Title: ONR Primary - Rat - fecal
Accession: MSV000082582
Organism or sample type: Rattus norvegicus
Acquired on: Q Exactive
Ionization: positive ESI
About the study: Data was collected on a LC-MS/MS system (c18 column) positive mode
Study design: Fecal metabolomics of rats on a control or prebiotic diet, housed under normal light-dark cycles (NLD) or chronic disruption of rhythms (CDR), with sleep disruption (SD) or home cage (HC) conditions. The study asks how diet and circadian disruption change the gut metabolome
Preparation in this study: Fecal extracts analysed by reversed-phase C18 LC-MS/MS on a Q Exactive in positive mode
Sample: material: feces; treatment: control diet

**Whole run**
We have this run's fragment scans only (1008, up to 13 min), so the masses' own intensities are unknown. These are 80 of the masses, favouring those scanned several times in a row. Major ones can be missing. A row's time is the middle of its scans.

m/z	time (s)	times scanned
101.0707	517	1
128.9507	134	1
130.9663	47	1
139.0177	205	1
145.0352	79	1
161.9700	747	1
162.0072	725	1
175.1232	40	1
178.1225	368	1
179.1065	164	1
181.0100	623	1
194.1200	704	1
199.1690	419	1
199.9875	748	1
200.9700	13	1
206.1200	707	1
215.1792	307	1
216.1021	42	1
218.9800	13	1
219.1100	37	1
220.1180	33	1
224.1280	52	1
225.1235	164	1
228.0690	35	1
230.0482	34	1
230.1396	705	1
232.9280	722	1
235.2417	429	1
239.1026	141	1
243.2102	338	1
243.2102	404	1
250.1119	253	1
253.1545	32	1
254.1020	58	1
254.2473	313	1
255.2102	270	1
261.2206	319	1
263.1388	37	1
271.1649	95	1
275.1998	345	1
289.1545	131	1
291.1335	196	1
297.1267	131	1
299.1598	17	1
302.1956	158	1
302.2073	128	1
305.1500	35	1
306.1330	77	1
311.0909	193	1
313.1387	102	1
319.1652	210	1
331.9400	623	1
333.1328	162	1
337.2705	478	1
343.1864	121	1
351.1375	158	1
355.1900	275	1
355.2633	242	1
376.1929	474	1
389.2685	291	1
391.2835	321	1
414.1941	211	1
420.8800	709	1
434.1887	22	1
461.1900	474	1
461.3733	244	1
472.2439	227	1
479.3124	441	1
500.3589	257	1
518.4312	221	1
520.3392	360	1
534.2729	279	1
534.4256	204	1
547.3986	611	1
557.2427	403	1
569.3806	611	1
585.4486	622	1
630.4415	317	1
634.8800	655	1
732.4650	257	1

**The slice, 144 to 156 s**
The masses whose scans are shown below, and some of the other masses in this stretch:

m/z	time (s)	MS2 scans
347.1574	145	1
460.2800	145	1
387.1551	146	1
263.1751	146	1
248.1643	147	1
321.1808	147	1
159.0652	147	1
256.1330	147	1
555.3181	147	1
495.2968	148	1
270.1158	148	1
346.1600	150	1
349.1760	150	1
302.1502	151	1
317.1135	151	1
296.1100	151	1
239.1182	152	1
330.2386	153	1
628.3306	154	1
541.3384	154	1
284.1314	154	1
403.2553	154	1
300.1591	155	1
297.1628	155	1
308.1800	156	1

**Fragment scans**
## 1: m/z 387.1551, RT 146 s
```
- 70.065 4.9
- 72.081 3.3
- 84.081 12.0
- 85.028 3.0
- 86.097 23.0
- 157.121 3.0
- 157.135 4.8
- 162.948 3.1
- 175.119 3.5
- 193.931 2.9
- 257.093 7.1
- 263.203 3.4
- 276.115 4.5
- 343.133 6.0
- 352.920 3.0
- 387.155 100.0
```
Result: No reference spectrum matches. Formula: undetermined. Fragments with one fitting formula: 86.097 C5H12N+, 85.028 C4H5O2+, 84.081 C5H10N+, 72.081 C4H10N+, 70.065 C4H8N+. Commonly read as 86.097 (leucine or isoleucine immonium), 84.081 (lysine or pipecolate immonium), 70.065 (proline immonium), though other structures fit.

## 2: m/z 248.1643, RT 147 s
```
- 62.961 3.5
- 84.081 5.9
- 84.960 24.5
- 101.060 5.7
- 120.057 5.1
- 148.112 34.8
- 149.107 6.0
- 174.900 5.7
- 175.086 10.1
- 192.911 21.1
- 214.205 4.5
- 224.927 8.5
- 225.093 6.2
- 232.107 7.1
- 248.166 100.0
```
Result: Best ion formula, uncertain: C15H22NO2+.

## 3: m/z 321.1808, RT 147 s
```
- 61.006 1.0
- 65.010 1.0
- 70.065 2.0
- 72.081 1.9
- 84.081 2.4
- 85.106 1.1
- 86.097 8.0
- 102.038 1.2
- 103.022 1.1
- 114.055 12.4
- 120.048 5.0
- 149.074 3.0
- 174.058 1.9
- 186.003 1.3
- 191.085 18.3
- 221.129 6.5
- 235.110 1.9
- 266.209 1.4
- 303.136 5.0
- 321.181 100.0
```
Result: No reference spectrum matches. Tentative formulas, best first: C17H25N2O4+, score 0.36. Fragments with one fitting formula: 114.055 C5H8NO2+, 86.097 C5H12N+, 84.081 C5H10N+, 72.081 C4H10N+, 70.065 C4H8N+. Commonly read as 86.097 (leucine or isoleucine immonium), though other structures fit.

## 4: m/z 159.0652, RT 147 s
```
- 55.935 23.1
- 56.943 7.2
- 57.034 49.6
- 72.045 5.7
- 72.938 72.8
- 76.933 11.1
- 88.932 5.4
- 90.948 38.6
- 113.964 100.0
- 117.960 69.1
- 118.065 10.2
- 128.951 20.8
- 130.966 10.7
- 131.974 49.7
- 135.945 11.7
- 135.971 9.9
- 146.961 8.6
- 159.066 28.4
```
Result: Best ion formula, uncertain: C7H11O4+. A better scan would help confirm this. Much of the strong signal is not assigned to this ion.

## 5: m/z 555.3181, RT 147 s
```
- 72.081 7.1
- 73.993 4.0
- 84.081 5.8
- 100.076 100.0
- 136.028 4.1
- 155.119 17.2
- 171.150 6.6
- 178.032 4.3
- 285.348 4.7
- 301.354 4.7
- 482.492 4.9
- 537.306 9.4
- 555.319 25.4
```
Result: Best ion formula, uncertain: C30H43N4O6+. A better scan would help confirm this. Estimated probability 0.69.
Peak formulas, by exact mass:
555.319 = precursor
537.306 = C30H41N4O5+ loss of H2O
171.150 = C9H19N2O+
155.119 = C8H15N2O+
100.076 = C5H10NO+
84.081 = C5H10N+
72.081 = C4H10N+

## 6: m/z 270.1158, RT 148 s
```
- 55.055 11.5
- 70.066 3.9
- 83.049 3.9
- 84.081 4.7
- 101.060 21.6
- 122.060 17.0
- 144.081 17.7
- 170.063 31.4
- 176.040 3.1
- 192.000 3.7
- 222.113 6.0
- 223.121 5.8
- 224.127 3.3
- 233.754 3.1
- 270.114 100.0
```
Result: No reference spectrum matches. Tentative formulas, best first: C13H20NO3S+, score 0.80. The first would be C13H19NO3S as [M+H]+. Under C13H20NO3S+: assigned ions: 222.113 C12H16NO3+, 170.063 C8H12NOS+, 144.081 C10H10N+, 122.060 C7H8NO+, 101.060 C5H9O2+, 84.081 C5H10N+, 83.049 C5H7O+, 70.066 C4H8N+, 55.055 C4H7+. Losses from the precursor: CH4S to 222.113.

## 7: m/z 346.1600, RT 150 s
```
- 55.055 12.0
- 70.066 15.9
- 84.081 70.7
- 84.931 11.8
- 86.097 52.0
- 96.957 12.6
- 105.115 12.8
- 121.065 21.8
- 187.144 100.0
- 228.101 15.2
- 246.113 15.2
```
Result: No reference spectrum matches. Tentative formulas, best first: C14H24N3O7+, score 0.56. The first would be C14H23N3O7 as [M+H]+. Under C14H24N3O7+: fragment formulas: 187.144 C9H19N2O2+, 121.065 C8H9O+, 86.097 C5H12N+, 84.081 C5H10N+, 70.066 C4H8N+, 55.055 C4H7+.

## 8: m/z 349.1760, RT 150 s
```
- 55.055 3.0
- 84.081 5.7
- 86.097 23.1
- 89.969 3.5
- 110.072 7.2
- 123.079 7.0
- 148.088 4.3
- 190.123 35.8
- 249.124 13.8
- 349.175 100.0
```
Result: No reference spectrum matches. Formula: undetermined. Fragments with one fitting formula: 86.097 C5H12N+, 84.081 C5H10N+, 55.055 C4H7+. Commonly read as 86.097 (leucine or isoleucine immonium), 84.081 (lysine or pipecolate immonium), though other structures fit.

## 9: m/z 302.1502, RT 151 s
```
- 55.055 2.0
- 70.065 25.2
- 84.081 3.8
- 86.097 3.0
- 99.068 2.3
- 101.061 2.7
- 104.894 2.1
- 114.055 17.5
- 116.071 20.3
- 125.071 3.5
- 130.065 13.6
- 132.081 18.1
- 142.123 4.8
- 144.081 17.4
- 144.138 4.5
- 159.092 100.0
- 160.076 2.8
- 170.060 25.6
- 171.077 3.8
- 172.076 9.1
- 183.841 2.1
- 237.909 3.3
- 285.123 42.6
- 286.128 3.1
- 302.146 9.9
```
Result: [M+H]+ of C16H19N3O3: trp-pro, NC(Cc1c[nH]c2ccccc12)C(=O)N1CCCC1C(=O)O, or an isomer much like it. Estimated probability 0.93. Class: Carboxylic acids and derivatives.
Peak formulas, by exact mass:
285.123 = C16H17N2O3+ loss of NH3
172.076 = C11H10NO+
170.060 = C11H8NO+
159.092 = C10H11N2+
144.081 = C10H10N+
142.123 = C8H16NO+
132.081 = C9H10N+
130.065 = C9H8N+
116.071 = C5H10NO2+
114.055 = C5H8NO2+
70.065 = C4H8N+

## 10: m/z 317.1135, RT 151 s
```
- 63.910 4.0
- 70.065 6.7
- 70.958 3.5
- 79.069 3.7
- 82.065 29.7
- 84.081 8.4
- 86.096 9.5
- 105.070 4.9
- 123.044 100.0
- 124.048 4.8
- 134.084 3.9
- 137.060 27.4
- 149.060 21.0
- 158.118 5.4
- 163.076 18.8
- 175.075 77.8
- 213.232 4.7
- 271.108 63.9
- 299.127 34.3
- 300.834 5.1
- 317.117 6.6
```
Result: Best ion formula, uncertain: C16H17N2O5+. Estimated probability 0.68.
Peak formulas, by exact mass:
271.108 = C15H15N2O3+ loss of CH2O2
175.075 = C11H11O2+
163.076 = C10H11O2+
149.060 = C9H9O2+
137.060 = C8H9O2+
123.044 = C7H7O2+
105.070 = C8H9+
84.081 = C5H10N+
82.065 = C5H8N+
70.065 = C4H8N+

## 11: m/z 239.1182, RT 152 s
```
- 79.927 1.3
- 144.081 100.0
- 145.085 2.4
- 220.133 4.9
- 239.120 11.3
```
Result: C15H15N2O+; most likely C15H14N2O as [M+H]+. No structure assigned. Estimated probability 0.83.
Peak formulas, by exact mass:
239.120 = precursor
144.081 = C10H10N+ loss of C5H5NO

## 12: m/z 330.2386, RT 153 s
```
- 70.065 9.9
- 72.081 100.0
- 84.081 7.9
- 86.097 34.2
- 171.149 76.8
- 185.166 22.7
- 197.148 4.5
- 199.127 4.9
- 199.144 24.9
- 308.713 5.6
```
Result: C16H32N3O4+; most likely C16H31N3O4 as [M+H]+. No structure assigned. Estimated probability 0.98.
Chance of each structure for C16H31N3O4 [M+H]+:
29% Val-Val-Leu, CC(C)CC(NC(=O)C(NC(=O)C(N)C(C)C)C(C)C)C(=O)O
18% Val-Val-Ile, CCC(C)C(NC(=O)C(NC(=O)C(N)C(C)C)C(C)C)C(=O)O
53% not listed
Peak formulas, by exact mass:
199.144 = C10H19N2O2+
185.166 = C10H21N2O+
171.149 = C9H19N2O+
86.097 = C5H12N+
84.081 = C5H10N+
72.081 = C4H10N+
70.065 = C4H8N+

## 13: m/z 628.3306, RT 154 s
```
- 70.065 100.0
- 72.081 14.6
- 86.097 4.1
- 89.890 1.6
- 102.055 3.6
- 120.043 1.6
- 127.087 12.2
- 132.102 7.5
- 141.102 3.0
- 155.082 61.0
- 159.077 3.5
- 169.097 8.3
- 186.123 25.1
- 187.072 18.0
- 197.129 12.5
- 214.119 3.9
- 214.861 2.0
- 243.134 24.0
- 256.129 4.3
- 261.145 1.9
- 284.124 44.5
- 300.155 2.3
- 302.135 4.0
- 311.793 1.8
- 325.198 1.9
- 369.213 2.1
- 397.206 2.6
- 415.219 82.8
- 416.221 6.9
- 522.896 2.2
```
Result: C27H46N7O10+; most likely C27H45N7O10 as [M+H]+. No structure assigned. Estimated probability 0.93. Class: Carboxylic acids and derivatives.
Peak formulas, by exact mass:
415.219 = C18H31N4O7+
284.124 = C12H18N3O5+
197.129 = C10H17N2O2+
186.123 = C8H16N3O2+
169.097 = C8H13N2O2+
155.082 = C7H11N2O2+
132.102 = C6H14NO2+
127.087 = C6H11N2O+
86.097 = C5H12N+
72.081 = C4H10N+
70.065 = C4H8N+

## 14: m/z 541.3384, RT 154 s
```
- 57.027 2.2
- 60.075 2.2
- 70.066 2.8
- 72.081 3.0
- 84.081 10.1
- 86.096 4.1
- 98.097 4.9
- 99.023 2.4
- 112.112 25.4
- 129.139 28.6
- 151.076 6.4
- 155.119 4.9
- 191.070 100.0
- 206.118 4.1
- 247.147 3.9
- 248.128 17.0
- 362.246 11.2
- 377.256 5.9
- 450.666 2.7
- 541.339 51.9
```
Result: C30H45N4O5+; most likely C30H44N4O5 as [M+H]+. No structure assigned. Estimated probability 0.89.
Peak formulas, by exact mass:
541.339 = precursor
377.256 = C20H33N4O3+
248.128 = C14H18NO3+
206.118 = C12H16NO2+
191.070 = C11H11O3+
155.119 = C8H15N2O+
151.076 = C9H11O2+
129.139 = C7H17N2+
112.112 = C7H14N+
98.097 = C6H12N+
86.096 = C5H12N+
84.081 = C5H10N+

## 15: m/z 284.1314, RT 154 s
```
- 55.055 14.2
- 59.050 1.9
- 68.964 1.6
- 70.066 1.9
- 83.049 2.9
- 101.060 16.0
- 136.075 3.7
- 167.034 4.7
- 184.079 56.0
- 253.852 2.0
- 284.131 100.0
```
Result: Best ion formula, uncertain: C14H22NO3S+. Estimated probability 0.69.
Peak formulas, by exact mass:
284.131 = precursor
184.079 = C9H14NOS+
136.075 = C8H10NO+
101.060 = C5H9O2+
83.049 = C5H7O+
55.055 = C4H7+

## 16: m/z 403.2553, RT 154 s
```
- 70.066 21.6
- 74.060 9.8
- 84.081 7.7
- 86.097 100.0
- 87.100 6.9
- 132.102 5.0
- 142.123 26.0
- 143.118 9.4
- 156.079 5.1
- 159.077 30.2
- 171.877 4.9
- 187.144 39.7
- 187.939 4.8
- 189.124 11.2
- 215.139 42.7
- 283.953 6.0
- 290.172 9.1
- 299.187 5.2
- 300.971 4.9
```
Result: C18H35N4O6+; most likely C18H34N4O6 as [M+H]+. No structure assigned. Estimated probability 0.97. Class: Polypeptides.
Peak formulas, by exact mass:
290.172 = C12H24N3O5+
215.139 = C10H19N2O3+
189.124 = C8H17N2O3+
187.144 = C9H19N2O2+
159.077 = C6H11N2O3+
143.118 = C7H15N2O+
142.123 = C8H16NO+
132.102 = C6H14NO2+
86.097 = C5H12N+
84.081 = C5H10N+
74.060 = C3H8NO+
70.066 = C4H8N+

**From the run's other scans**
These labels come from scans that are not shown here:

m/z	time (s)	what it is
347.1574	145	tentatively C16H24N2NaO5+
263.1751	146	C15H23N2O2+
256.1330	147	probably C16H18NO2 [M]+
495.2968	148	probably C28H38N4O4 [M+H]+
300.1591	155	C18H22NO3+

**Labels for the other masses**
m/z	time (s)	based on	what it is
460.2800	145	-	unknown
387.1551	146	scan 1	unknown
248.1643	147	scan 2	tentatively C15H22NO2+
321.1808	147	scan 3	unknown
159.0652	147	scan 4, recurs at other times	tentatively C7H11O4+ (the spectrum may be mixed) (perhaps background, or a peak's tail)
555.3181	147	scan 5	tentatively C30H43N4O6+
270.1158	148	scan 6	unknown
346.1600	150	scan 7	unknown
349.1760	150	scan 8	unknown
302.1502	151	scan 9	trp-pro or an isomer, C16H19N3O3 [M+H]+
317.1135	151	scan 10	tentatively C16H17N2O5+
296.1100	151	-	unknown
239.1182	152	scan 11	probably C15H14N2O [M+H]+
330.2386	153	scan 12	probably C16H31N3O4 [M+H]+
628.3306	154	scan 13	probably C27H45N7O10 [M+H]+
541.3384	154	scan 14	probably C30H44N4O5 [M+H]+
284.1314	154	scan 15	tentatively C14H22NO3S+
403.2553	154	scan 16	probably C18H34N4O6 [M+H]+
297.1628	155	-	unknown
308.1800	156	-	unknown